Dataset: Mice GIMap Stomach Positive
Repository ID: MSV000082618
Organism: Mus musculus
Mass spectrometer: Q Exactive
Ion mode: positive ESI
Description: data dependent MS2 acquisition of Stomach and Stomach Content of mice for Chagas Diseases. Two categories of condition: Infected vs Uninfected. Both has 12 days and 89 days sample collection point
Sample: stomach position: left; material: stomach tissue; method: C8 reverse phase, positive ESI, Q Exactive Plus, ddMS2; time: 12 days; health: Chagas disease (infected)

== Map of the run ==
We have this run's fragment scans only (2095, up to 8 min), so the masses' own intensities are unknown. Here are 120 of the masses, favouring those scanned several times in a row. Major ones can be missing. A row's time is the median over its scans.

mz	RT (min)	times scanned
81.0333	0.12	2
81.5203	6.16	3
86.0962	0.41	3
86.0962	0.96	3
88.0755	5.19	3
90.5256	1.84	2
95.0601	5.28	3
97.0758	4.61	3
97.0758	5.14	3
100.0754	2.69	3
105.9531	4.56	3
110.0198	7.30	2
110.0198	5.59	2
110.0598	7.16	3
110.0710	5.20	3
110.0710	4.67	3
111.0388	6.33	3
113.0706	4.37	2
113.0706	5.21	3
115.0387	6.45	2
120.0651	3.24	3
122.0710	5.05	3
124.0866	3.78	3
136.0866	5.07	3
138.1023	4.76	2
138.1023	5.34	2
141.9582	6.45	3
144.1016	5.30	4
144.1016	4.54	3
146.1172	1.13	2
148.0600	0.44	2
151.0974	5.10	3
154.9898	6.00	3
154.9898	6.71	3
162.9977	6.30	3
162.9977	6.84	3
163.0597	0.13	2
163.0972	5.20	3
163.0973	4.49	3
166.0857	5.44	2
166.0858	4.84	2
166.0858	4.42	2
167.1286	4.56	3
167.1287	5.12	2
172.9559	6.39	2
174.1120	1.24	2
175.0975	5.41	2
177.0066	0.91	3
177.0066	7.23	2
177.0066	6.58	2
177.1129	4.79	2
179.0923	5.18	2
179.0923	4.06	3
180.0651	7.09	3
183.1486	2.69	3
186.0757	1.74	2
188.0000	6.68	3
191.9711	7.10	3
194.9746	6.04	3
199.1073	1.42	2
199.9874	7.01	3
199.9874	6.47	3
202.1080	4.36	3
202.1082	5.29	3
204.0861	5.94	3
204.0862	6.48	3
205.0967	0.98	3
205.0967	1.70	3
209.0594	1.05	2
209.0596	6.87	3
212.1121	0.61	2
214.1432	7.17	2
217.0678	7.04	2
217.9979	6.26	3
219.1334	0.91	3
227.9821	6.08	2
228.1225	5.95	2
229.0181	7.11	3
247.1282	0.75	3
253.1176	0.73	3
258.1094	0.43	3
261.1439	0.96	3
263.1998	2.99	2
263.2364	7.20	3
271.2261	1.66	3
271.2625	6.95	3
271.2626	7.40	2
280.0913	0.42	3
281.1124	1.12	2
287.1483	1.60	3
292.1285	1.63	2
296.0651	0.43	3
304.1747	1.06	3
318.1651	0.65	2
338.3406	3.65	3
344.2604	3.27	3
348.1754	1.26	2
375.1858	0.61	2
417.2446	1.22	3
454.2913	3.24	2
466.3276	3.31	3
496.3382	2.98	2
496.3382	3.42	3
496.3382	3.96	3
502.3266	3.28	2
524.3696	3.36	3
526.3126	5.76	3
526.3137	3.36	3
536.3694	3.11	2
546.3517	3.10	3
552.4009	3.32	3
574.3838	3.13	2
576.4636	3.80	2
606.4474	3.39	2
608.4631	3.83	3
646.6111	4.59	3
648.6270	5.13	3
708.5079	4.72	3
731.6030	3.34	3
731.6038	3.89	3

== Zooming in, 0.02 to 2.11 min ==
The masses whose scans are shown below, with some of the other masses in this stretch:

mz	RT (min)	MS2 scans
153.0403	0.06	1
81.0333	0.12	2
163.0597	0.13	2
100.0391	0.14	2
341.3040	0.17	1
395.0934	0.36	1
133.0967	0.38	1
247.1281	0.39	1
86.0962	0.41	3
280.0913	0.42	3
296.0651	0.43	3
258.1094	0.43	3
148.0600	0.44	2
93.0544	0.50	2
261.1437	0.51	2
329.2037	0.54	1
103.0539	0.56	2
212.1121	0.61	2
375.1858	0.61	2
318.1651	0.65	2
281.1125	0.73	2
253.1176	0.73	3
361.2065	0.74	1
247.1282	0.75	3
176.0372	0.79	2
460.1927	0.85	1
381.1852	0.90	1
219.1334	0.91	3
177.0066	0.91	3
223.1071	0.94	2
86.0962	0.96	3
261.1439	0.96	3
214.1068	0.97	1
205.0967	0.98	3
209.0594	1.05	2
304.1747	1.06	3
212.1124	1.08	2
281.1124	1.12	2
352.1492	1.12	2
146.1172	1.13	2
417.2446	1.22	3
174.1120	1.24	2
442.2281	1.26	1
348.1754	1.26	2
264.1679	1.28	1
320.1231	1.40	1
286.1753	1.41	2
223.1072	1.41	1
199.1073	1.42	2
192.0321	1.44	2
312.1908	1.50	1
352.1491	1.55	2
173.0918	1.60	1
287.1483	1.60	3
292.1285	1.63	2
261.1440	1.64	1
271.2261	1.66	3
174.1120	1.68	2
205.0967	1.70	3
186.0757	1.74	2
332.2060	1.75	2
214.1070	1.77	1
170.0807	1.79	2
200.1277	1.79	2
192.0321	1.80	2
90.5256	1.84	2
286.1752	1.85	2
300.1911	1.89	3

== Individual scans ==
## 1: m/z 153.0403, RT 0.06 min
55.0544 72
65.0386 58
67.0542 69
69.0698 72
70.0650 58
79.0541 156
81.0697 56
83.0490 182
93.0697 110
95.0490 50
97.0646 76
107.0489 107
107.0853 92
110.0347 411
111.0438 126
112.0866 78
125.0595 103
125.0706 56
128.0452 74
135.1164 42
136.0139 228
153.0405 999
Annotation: [M+H]+ of C5H4N4O2; best candidate, uncertain: Oxypurinol, O=c1nc2[nH][nH]cc-2c(=O)[nH]1.

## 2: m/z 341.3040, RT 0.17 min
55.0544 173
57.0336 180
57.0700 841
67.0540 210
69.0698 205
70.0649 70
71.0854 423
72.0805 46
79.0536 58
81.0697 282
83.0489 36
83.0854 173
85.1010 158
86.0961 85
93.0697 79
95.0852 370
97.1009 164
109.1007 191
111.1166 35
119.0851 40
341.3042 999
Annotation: Low-mass fragments fit 109.1007 C8H13+, 97.1009 C7H13+, 95.0852 C7H11+, 93.0697 C7H9+, 86.0961 C5H12N+, 85.1010 C6H13+, 83.0854 C6H11+, 81.0697 C6H9+, 79.0536 C6H7+, 72.0805 C4H10N+, 71.0854 C5H11+, 70.0649 C4H8N+, 69.0698 C5H9+, 67.0540 C5H7+, 57.0700 C4H9+, 57.0336 C3H5O+, 55.0544 C4H7+. No formula scored well. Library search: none.

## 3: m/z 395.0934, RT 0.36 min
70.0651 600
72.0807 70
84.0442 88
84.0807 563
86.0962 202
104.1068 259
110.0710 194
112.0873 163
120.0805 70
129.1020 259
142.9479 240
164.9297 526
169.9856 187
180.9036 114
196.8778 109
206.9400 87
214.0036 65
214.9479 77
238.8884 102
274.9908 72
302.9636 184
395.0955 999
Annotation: Low-mass fragments fit 129.1020 C6H13N2O+, 120.0805 C8H10N+, 110.0710 C5H8N3+, 104.1068 C5H14NO+, 86.0962 C5H12N+, 84.0807 C5H10N+, 84.0442 C4H6NO+, 72.0807 C4H10N+, 70.0651 C4H8N+. Commonly read as 110.0710 (histidine immonium), 104.1068 (choline), 86.0962 (leucine or isoleucine immonium), though other structures fit. No formula scored well. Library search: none.

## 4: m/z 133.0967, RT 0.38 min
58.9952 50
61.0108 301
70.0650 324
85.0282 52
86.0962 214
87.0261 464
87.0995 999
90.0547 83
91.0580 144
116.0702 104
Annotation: The ion is C5H13N2O2+. May be an in-source fragment. Much of the strong signal is not assigned to this ion.

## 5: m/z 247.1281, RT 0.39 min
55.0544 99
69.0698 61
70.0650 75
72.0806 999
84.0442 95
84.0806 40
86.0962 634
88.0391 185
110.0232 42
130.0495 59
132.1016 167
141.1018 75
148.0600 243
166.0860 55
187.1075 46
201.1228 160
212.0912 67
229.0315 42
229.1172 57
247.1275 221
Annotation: Likely Val-Glu, CC(C)C(N)C(=O)NC(CCC(=O)O)C(=O)O or a close isomer (C10H18N2O5, [M+H]+). Class: Carboxylic acids and derivatives.
Peak formulas, by exact mass: 247.1275 C10H19N2O5+ (precursor); 229.1172 C10H17N2O4+ loss of H2O; 212.0912 C10H14NO4+ loss of H2O + NH3; 201.1228 C9H17N2O3+ loss of CH2O2; 187.1075 C8H15N2O3+ loss of C2H4O2; 166.0860 C9H12NO2+; 148.0600 C5H10NO4+ loss of C5H9NO; 141.1018 C7H13N2O+ loss of C3H6O4; 132.1016 C6H14NO2+ loss of C4H5NO3; 130.0495 C5H8NO3+ loss of C5H11NO2; 110.0232 C5H4NO2+; 88.0391 C3H6NO2+ loss of C7H13NO3; 86.0962 C5H12N+ loss of C5H7NO5; 84.0806 C5H10N+ loss of C5H9NO5; 84.0442 C4H6NO+ loss of C6H13NO4; 72.0806 C4H10N+ loss of C6H9NO5; 70.0650 C4H8N+ loss of C6H11NO5; 69.0698 C5H9+ loss of C5H10N2O5; 55.0544 C4H7+ loss of C6H12N2O5

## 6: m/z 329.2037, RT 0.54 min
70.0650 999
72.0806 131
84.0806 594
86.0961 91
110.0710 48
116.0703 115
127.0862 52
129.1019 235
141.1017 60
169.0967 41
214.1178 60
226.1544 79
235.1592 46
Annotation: Low-mass fragments fit 129.1019 C6H13N2O+, 127.0862 C6H11N2O+, 116.0703 C5H10NO2+, 86.0961 C5H12N+, 84.0806 C5H10N+, 72.0806 C4H10N+, 70.0650 C4H8N+. Commonly read as 84.0806 (lysine or pipecolate immonium), 70.0650 (proline immonium), though other structures fit. Ranked ion formulas (unconfirmed): C20H29N2S+ 0.11. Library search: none.

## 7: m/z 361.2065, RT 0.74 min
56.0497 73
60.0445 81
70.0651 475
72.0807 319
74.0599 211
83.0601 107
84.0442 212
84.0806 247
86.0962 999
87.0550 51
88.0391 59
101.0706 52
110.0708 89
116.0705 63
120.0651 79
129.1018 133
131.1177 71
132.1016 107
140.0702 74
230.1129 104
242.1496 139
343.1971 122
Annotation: C15H29N4O6+; most likely C15H28N4O6 as [M+H]+. No structure assigned.
Peak formulas, by exact mass: 343.1971 C15H27N4O5+ loss of H2O; 242.1496 C11H20N3O3+ loss of C4H9NO3; 230.1129 C9H16N3O4+ loss of C6H13NO2; 140.0702 C7H10NO2+; 132.1016 C6H14NO2+; 131.1177 C6H15N2O+; 129.1018 C6H13N2O+; 120.0651 C4H10NO3+; 116.0705 C5H10NO2+; 110.0708 C5H8N3+; 101.0706 C4H9N2O+; 88.0391 C3H6NO2+; 87.0550 C3H7N2O+; 86.0962 C5H12N+; 84.0806 C5H10N+; 84.0442 C4H6NO+; 83.0601 C4H7N2+; 74.0599 C3H8NO+; 72.0807 C4H10N+; 70.0651 C4H8N+; 60.0445 C2H6NO+; 56.0497 C3H6N+

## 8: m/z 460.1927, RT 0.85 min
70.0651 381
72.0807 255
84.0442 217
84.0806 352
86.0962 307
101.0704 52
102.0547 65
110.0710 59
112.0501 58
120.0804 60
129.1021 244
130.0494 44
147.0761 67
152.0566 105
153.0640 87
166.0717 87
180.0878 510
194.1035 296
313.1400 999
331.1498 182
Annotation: [M+H]+ of C20H25N7O6, probably 5-methyltetrahydrofolic acid, CN1c2c(nc(N)[nH]c2=O)NCC1CNc1ccc(C(=O)NC(CCC(=O)O)C(=O)O)cc1. Class: Pteridines and derivatives.
Peak formulas, by exact mass: 331.1498 C15H19N6O3+ loss of C5H7NO3; 313.1400 C15H17N6O2+ loss of C5H9NO4; 194.1035 C8H12N5O+; 180.0878 C7H10N5O+; 166.0717 C6H8N5O+; 152.0566 C5H6N5O+; 147.0761 C5H11N2O3+; 130.0494 C5H8NO3+; 129.1021 C6H13N2O+; 120.0804 C8H10N+; 112.0501 C4H6N3O+; 110.0710 C5H8N3+; 102.0547 C4H8NO2+; 101.0704 C4H9N2O+; 86.0962 C5H12N+; 84.0806 C5H10N+; 84.0442 C4H6NO+; 72.0807 C4H10N+; 70.0651 C4H8N+
Chance of each structure for C20H25N7O6 [M+H]+: 5-methyltetrahydrofolic acid, CN1c2c(nc(N)[nH]c2=O)NCC1CNc1ccc(C(=O)NC(CCC(=O)O)C(=O)O)cc1: 73%; Nc1nc2c(c(=O)[nH]1)NC(CCNc1ccc(C(=O)NC(CCC(=O)O)C(=O)O)cc1)CN2: 6%; NC1NC(=O)C2=C(NCC3CN(c4ccc(C(=O)NC(CCC(=O)O)C(=O)O)cc4)CN23)N1: 6%; Cn1c(N)nc(=O)c2c1NCC(CNc1ccc(C(=O)NC(CCC(=O)O)C(=O)O)cc1)N2: 4%; none of these: 11%

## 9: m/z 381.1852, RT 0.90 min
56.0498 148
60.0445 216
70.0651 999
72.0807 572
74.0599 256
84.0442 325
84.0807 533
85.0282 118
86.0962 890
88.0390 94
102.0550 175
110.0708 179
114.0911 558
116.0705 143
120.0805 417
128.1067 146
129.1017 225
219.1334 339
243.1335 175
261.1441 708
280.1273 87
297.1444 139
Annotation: Best ion formula, uncertain: C15H29N2O9+. This spectrum alone may not be enough to confirm it.
Peak formulas, by exact mass: 297.1444 C14H21N2O5+; 261.1441 C11H21N2O5+ loss of C4H8O4; 243.1335 C11H19N2O4+ loss of C4H10O5; 219.1334 C9H19N2O4+ loss of C6H10O5; 129.1017 C6H13N2O+; 128.1067 C7H14NO+; 120.0805 C8H10N+; 116.0705 C5H10NO2+; 114.0911 C6H12NO+; 102.0550 C4H8NO2+; 88.0390 C3H6NO2+; 86.0962 C5H12N+; 85.0282 C4H5O2+; 84.0807 C5H10N+; 84.0442 C4H6NO+; 74.0599 C3H8NO+; 72.0807 C4H10N+; 70.0651 C4H8N+; 60.0445 C2H6NO+; 56.0498 C3H6N+

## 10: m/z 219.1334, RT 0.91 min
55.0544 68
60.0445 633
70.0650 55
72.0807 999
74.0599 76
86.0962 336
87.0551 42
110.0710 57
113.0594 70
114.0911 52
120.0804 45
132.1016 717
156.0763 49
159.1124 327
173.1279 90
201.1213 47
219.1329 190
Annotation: The ion is C9H19N2O4+. Class: Carboxylic acids and derivatives.
Peak formulas, by exact mass: 219.1329 C9H19N2O4+ (precursor); 173.1279 C8H17N2O2+ loss of CH2O2; 159.1124 C7H15N2O2+ loss of C2H4O2; 132.1016 C6H14NO2+ loss of C3H5NO2; 120.0804 C8H10N+; 114.0911 C6H12NO+ loss of C3H7NO3; 113.0594 C6H9O2+ loss of C3H10N2O2; 87.0551 C3H7N2O+ loss of C6H12O3; 86.0962 C5H12N+ loss of C4H7NO4; 74.0599 C3H8NO+ loss of C6H11NO3; 72.0807 C4H10N+ loss of C5H9NO4; 70.0650 C4H8N+ loss of C5H11NO4; 60.0445 C2H6NO+ loss of C7H13NO3; 55.0544 C4H7+ loss of C5H12N2O4

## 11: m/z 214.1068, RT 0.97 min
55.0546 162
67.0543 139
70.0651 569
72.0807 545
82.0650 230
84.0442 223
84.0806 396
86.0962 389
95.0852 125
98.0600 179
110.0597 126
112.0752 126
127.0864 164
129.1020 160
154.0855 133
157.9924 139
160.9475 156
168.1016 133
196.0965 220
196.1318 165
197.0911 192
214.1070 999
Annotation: The ion is C10H16NO4+.
Peak formulas, by exact mass: 214.1070 C10H16NO4+ (precursor); 196.0965 C10H14NO3+ loss of H2O; 168.1016 C9H14NO2+ loss of CH2O2; 154.0855 C8H12NO2+ loss of C2H4O2; 112.0752 C6H10NO+ loss of C4H6O3; 110.0597 C6H8NO+ loss of C4H8O3; 98.0600 C5H8NO+ loss of C5H8O3; 95.0852 C7H11+ loss of C3H5NO4; 86.0962 C5H12N+ loss of C5H4O4; 84.0806 C5H10N+ loss of C5H6O4; 84.0442 C4H6NO+ loss of C6H10O3; 82.0650 C5H8N+ loss of C5H8O4; 72.0807 C4H10N+ loss of C6H6O4; 70.0651 C4H8N+ loss of C6H8O4; 67.0543 C5H7+ loss of C5H9NO4; 55.0546 C4H7+ loss of C6H9NO4

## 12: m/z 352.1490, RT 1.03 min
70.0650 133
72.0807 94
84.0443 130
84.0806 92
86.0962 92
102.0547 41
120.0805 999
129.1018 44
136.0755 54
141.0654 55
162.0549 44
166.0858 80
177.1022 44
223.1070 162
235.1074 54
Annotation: C16H22N3O6+; most likely C16H21N3O6 as [M+H]+. No structure assigned.
Peak formulas, by exact mass: 235.1074 C12H15N2O3+ loss of C4H7NO3; 223.1070 C11H15N2O3+ loss of C5H7NO3; 177.1022 C10H13N2O+ loss of C6H9NO5; 166.0858 C9H12NO2+ loss of C7H10N2O4; 162.0549 C9H8NO2+ loss of C7H14N2O4; 141.0654 C6H9N2O2+; 136.0755 C8H10NO+; 129.1018 C6H13N2O+; 120.0805 C8H10N+; 102.0547 C4H8NO2+; 86.0962 C5H12N+; 84.0806 C5H10N+; 84.0443 C4H6NO+; 72.0807 C4H10N+; 70.0650 C4H8N+
Chance of each structure for C16H21N3O6 [M+H]+: NC(CCC(=O)NC(Cc1ccccc1)C(=O)NCC(=O)O)C(=O)O (in silico): 20%; Glu-Phe-Gly, NC(CCC(=O)O)C(=O)NC(Cc1ccccc1)C(=O)NCC(=O)O: 4%; Gly-Phe-Glu, NCC(=O)NC(Cc1ccccc1)C(=O)NC(CCC(=O)O)C(=O)O: 3%; none of these: 73%

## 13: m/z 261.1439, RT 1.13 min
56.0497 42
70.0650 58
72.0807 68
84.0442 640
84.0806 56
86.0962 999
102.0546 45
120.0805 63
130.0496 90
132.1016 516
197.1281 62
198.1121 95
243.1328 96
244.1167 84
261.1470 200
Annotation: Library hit: gamma-Glutamylleucine; C11H20N2O5; [M+H]+; CC(C)CC(NC(=O)CCC(N)C(=O)O)C(=O)O. No standard was run, so an isomer is possible.
Peak formulas, by exact mass: 244.1167 C11H18NO5+ loss of NH3; 243.1328 C11H19N2O4+ loss of H2O; 198.1121 C10H16NO3+ loss of CH5NO2; 132.1016 C6H14NO2+ loss of C5H7NO3; 130.0496 C5H8NO3+ loss of C6H13NO2; 102.0546 C4H8NO2+ loss of C7H13NO3; 86.0962 C5H12N+ loss of C6H9NO5; 84.0442 C4H6NO+ loss of C7H15NO4; 56.0497 C3H6N+

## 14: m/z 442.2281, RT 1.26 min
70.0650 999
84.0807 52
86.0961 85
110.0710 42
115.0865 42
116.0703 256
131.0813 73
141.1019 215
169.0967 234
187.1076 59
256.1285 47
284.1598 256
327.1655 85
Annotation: C19H32N5O7+; most likely C19H31N5O7 as [M+H]+. No structure assigned. Class: Polypeptides.
Peak formulas, by exact mass: 327.1655 C14H23N4O5+ loss of C5H9NO2; 284.1598 C13H22N3O4+ loss of C6H10N2O3; 256.1285 C11H18N3O4+ loss of C8H14N2O3; 187.1076 C8H15N2O3+; 169.0967 C8H13N2O2+; 141.1019 C7H13N2O+; 131.0813 C5H11N2O2+; 116.0703 C5H10NO2+; 115.0865 C5H11N2O+; 110.0710 C5H8N3+; 86.0961 C5H12N+; 84.0807 C5H10N+; 70.0650 C4H8N+
Chance of each structure for C19H31N5O7 [M+H]+: CC(NC(=O)C1CCCN1C(=O)C(C)NC(=O)C(N)CO)C(=O)N1CCCC1C(=O)O (in silico): 18%; none of these: 82%

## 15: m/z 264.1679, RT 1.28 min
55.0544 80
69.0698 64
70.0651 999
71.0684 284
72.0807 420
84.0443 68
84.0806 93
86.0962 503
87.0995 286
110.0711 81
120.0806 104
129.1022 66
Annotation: Low-mass fragments fit 129.1022 C6H13N2O+, 110.0711 C5H8N3+, 86.0962 C5H12N+, 84.0806 C5H10N+, 84.0443 C4H6NO+, 72.0807 C4H10N+, 70.0651 C4H8N+, 69.0698 C5H9+, 55.0544 C4H7+. Commonly read as 86.0962 (leucine or isoleucine immonium), 70.0651 (proline immonium), though other structures fit. No formula scored well. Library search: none.

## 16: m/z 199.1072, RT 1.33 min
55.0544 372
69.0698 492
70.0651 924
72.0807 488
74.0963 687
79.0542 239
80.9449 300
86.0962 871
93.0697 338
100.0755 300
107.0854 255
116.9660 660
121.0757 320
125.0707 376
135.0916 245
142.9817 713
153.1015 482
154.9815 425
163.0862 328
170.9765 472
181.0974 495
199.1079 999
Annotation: The ion is C9H15N2O3+.
Peak formulas, by exact mass: 199.1079 C9H15N2O3+ (precursor); 181.0974 C9H13N2O2+ loss of H2O; 163.0862 C9H11N2O+ loss of 2 H2O; 153.1015 C8H13N2O+ loss of CH2O2; 135.0916 C8H11N2+ loss of CH2O2 + H2O; 125.0707 C6H9N2O+ loss of C3H6O2; 121.0757 C7H9N2+ loss of C2H6O3; 107.0854 C8H11+ loss of CH4N2O3; 100.0755 C5H10NO+ loss of C4H5NO2; 93.0697 C7H9+ loss of C2H6N2O3; 86.0962 C5H12N+ loss of C4H3NO3; 79.0542 C6H7+ loss of C3H8N2O3; 74.0963 C4H12N+ loss of C5H3NO3; 72.0807 C4H10N+ loss of C5H5NO3; 70.0651 C4H8N+ loss of C5H7NO3; 69.0698 C5H9+ loss of C4H6N2O3; 55.0544 C4H7+ loss of C5H8N2O3
Chance of each structure for C9H14N2O3 [M+H]+: Metharbital, CCC1(CC)C(=O)NC(=O)N(C)C1=O: 12%; none of these: 88%

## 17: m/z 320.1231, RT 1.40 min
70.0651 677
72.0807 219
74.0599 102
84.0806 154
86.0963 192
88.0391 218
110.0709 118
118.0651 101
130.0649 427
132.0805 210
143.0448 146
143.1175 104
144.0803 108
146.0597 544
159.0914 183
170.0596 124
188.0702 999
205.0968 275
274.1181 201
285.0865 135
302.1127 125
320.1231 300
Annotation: Likely aspartyltryptophan, NC(CC(=O)O)C(=O)NC(Cc1c[nH]c2ccccc12)C(=O)O or a close isomer (C15H17N3O5, [M+H]+). Class: Carboxylic acids and derivatives.
Peak formulas, by exact mass: 320.1231 C15H18N3O5+ (precursor); 302.1127 C15H16N3O4+ loss of H2O; 285.0865 C15H13N2O4+ loss of H2O + NH3; 274.1181 C14H16N3O3+ loss of CH2O2; 205.0968 C11H13N2O2+ loss of C4H5NO3; 188.0702 C11H10NO2+ loss of C4H8N2O3; 170.0596 C11H8NO+ loss of C4H10N2O4; 159.0914 C10H11N2+ loss of C5H7NO5; 146.0597 C9H8NO+ loss of C6H10N2O4; 144.0803 C10H10N+ loss of C5H8N2O5; 143.0448 C5H7N2O3+ loss of C10H11NO2; 132.0805 C9H10N+ loss of C6H8N2O5; 130.0649 C9H8N+ loss of C6H10N2O5; 118.0651 C8H8N+; 110.0709 C5H8N3+; 88.0391 C3H6NO2+; 86.0963 C5H12N+; 84.0806 C5H10N+; 74.0599 C3H8NO+; 72.0807 C4H10N+; 70.0651 C4H8N+

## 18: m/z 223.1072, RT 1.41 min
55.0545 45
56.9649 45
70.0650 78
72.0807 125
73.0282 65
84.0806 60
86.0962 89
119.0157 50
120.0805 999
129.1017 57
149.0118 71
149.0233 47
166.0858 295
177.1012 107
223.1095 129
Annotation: The ion is C11H15N2O3+.
Peak formulas, by exact mass: 223.1095 C11H15N2O3+ (precursor); 177.1012 C10H13N2O+ loss of CH2O2; 166.0858 C9H12NO2+ loss of C2H3NO; 149.0233 C8H5O3+ loss of C3H10N2; 120.0805 C8H10N+ loss of C3H5NO3; 86.0962 C5H12N+ loss of C6H3NO3; 84.0806 C5H10N+ loss of C6H5NO3; 73.0282 C3H5O2+ loss of C8H10N2O; 72.0807 C4H10N+ loss of C7H5NO3; 70.0650 C4H8N+ loss of C7H7NO3; 55.0545 C4H7+ loss of C7H8N2O3

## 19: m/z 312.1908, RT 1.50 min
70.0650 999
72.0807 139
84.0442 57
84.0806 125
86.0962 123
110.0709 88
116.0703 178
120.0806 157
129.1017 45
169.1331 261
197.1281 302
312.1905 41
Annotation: C15H26N3O4+; most likely C15H25N3O4 as [M+H]+. No structure assigned.
Peak formulas, by exact mass: 312.1905 C15H26N3O4+ (precursor); 197.1281 C10H17N2O2+ loss of C5H9NO2; 169.1331 C9H17N2O+ loss of C6H9NO3; 129.1017 C6H13N2O+ loss of C9H13NO3; 120.0806 C8H10N+ loss of C7H16N2O4; 116.0703 C5H10NO2+ loss of C10H16N2O2; 110.0709 C5H8N3+; 86.0962 C5H12N+; 84.0806 C5H10N+; 84.0442 C4H6NO+; 72.0807 C4H10N+; 70.0650 C4H8N+

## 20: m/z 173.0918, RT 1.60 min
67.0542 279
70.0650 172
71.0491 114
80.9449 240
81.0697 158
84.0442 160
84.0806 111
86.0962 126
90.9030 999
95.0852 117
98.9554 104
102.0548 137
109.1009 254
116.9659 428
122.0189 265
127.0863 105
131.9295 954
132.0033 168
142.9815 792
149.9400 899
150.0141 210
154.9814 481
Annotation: Best ion formula, uncertain: C7H13N2O3+. This spectrum alone may not be enough to confirm it. Much of the strong signal is not assigned to this ion.

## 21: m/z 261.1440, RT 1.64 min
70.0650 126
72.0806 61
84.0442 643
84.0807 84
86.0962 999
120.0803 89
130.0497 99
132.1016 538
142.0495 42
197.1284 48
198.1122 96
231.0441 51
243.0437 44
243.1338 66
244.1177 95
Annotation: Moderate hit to gamma-Glutamylleucine, CC(C)CC(NC(=O)CCC(N)C(=O)O)C(=O)O; C11H20N2O5 as [M+H]+. The formula is firmer than the structure.
Peak formulas, by exact mass: 244.1177 C11H18NO5+ loss of NH3; 243.1338 C11H19N2O4+ loss of H2O; 198.1122 C10H16NO3+ loss of CH5NO2; 142.0495 C6H8NO3+ loss of C5H13NO2; 132.1016 C6H14NO2+ loss of C5H7NO3; 130.0497 C5H8NO3+ loss of C6H13NO2; 86.0962 C5H12N+ loss of C6H9NO5; 84.0442 C4H6NO+ loss of C7H15NO4

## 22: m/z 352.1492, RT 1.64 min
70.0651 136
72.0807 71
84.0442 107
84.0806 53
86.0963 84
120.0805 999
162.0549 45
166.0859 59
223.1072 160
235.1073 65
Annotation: C16H22N3O6+; most likely C16H21N3O6 as [M+H]+. No structure assigned. Class: Carboxylic acids and derivatives.
Peak formulas, by exact mass: 235.1073 C12H15N2O3+ loss of C4H7NO3; 223.1072 C11H15N2O3+ loss of C5H7NO3; 166.0859 C9H12NO2+ loss of C7H10N2O4; 162.0549 C9H8NO2+ loss of C7H14N2O4; 120.0805 C8H10N+; 86.0963 C5H12N+; 84.0806 C5H10N+; 84.0442 C4H6NO+; 72.0807 C4H10N+; 70.0651 C4H8N+
Chance of each structure for C16H21N3O6 [M+H]+: NC(CCC(=O)NC(Cc1ccccc1)C(=O)NCC(=O)O)C(=O)O (in silico): 20%; Glu-Phe-Gly, NC(CCC(=O)O)C(=O)NC(Cc1ccccc1)C(=O)NCC(=O)O: 4%; Gly-Phe-Glu, NCC(=O)NC(Cc1ccccc1)C(=O)NC(CCC(=O)O)C(=O)O: 3%; none of these: 73%

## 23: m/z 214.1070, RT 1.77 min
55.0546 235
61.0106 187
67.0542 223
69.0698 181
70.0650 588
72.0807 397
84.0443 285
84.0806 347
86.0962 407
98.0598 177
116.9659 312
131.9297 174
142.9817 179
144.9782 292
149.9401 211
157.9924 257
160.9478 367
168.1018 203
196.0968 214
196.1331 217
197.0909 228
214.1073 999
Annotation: The ion is C10H16NO4+.
Peak formulas, by exact mass: 214.1073 C10H16NO4+ (precursor); 196.0968 C10H14NO3+ loss of H2O; 168.1018 C9H14NO2+ loss of CH2O2; 98.0598 C5H8NO+ loss of C5H8O3; 86.0962 C5H12N+ loss of C5H4O4; 84.0806 C5H10N+ loss of C5H6O4; 84.0443 C4H6NO+ loss of C6H10O3; 72.0807 C4H10N+ loss of C6H6O4; 70.0650 C4H8N+ loss of C6H8O4; 69.0698 C5H9+ loss of C5H7NO4; 67.0542 C5H7+ loss of C5H9NO4; 55.0546 C4H7+ loss of C6H9NO4
Chance of each structure for C10H15NO4 [M+H]+: kainic acid, C=C(C)C1CNC(C(=O)O)C1CC(=O)O: 12%; none of these: 88%

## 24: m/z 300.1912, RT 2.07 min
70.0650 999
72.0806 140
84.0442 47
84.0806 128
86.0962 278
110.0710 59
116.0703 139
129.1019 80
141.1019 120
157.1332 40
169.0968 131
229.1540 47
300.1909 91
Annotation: C14H26N3O4+; most likely C14H25N3O4 as [M+H]+. No structure assigned. Class: Carboxylic acids and derivatives.
Peak formulas, by exact mass: 300.1909 C14H26N3O4+ (precursor); 229.1540 C11H21N2O3+ loss of C3H5NO; 169.0968 C8H13N2O2+ loss of C6H13NO2; 157.1332 C8H17N2O+ loss of C6H9NO3; 141.1019 C7H13N2O+ loss of C7H13NO3; 129.1019 C6H13N2O+ loss of C8H13NO3; 116.0703 C5H10NO2+ loss of C9H16N2O2; 110.0710 C5H8N3+ loss of C9H18O4; 86.0962 C5H12N+; 84.0806 C5H10N+; 84.0442 C4H6NO+; 72.0806 C4H10N+; 70.0650 C4H8N+
Chance of each structure for C14H25N3O4 [M+H]+: Ala-Ile-Pro, CCC(C)C(NC(=O)C(C)N)C(=O)N1CCCC1C(=O)O: 18%; Ile-Ala-Pro, CCC(C)C(N)C(=O)NC(C)C(=O)N1CCCC1C(=O)O: 7%; Leu-Ala-Pro, CC(C)CC(N)C(=O)NC(C)C(=O)N1CCCC1C(=O)O: 6%; none of these: 69%

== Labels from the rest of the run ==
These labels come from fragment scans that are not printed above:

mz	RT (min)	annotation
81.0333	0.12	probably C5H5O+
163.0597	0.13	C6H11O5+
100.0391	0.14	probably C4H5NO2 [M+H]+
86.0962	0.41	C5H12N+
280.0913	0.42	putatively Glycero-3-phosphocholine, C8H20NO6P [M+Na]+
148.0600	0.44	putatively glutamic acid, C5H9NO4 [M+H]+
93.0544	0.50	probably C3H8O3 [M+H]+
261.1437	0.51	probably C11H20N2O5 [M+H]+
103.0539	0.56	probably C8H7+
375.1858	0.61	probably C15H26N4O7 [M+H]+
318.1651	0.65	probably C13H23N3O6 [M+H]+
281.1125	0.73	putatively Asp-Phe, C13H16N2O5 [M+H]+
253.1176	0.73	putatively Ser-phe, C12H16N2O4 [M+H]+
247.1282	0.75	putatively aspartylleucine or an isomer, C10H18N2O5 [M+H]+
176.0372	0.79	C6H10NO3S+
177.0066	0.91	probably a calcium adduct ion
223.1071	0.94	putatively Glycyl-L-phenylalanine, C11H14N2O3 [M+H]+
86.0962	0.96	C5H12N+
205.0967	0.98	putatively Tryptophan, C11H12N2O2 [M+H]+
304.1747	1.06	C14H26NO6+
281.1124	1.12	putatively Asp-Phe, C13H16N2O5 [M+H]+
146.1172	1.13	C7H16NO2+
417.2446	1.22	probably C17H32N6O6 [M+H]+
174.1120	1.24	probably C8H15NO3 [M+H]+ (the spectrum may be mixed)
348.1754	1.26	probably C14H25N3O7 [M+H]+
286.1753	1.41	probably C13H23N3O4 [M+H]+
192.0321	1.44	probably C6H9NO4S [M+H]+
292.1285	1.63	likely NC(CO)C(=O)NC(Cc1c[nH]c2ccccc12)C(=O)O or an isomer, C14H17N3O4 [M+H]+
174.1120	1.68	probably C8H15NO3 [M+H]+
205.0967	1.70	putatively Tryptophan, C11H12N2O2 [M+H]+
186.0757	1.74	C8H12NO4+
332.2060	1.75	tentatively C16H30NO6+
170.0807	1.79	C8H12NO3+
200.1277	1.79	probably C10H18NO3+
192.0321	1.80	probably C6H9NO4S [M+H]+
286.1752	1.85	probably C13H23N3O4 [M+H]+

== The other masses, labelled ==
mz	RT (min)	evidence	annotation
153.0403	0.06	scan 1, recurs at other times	tentatively Oxypurinol, C5H4N4O2 [M+H]+ (perhaps background, or a peak's tail)
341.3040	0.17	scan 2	no label
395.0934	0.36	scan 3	no label
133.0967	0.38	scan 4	probably C5H13N2O2+ (the spectrum may be mixed)
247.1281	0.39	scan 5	likely Val-Glu or an isomer, C10H18N2O5 [M+H]+
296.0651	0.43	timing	probably [M+K]+ of the molecule that gives 280.0913 (putatively Glycero-3-phosphocholine)
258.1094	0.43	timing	probably [M+H]+ of the molecule that gives 280.0913 (putatively Glycero-3-phosphocholine)
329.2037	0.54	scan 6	no label
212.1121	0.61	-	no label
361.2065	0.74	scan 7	probably C15H28N4O6 [M+H]+
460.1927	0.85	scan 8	likely 5-methyltetrahydrofolic acid, C20H25N7O6 [M+H]+
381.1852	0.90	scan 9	tentatively C15H29N2O9+
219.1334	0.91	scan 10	C9H19N2O4+
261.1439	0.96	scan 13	putatively gamma-Glutamylleucine or an isomer, C11H20N2O5 [M+H]+
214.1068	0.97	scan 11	C10H16NO4+
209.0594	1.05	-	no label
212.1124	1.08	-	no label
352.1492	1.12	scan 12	probably C16H21N3O6 [M+H]+
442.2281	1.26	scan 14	probably C19H31N5O7 [M+H]+
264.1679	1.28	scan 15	no label
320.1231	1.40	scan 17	likely aspartyltryptophan or an isomer, C15H17N3O5 [M+H]+
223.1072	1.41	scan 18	C11H15N2O3+
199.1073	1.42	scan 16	C9H15N2O3+
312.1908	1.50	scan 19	probably C15H25N3O4 [M+H]+
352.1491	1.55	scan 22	probably C16H21N3O6 [M+H]+
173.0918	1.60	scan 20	tentatively C7H13N2O3+ (the spectrum may be mixed)
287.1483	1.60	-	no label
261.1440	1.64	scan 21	tentatively gamma-Glutamylleucine or an isomer, C11H20N2O5 [M+H]+
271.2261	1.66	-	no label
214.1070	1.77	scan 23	C10H16NO4+
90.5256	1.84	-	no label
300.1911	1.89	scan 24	probably C14H25N3O4 [M+H]+

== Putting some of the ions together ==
- At 0.42 min, 3 masses probably come from one molecule, putatively Glycero-3-phosphocholine (C8H20NO6P): 280.0913 [M+Na]+, 258.1094 [M+H]+ and 296.0651 [M+K]+.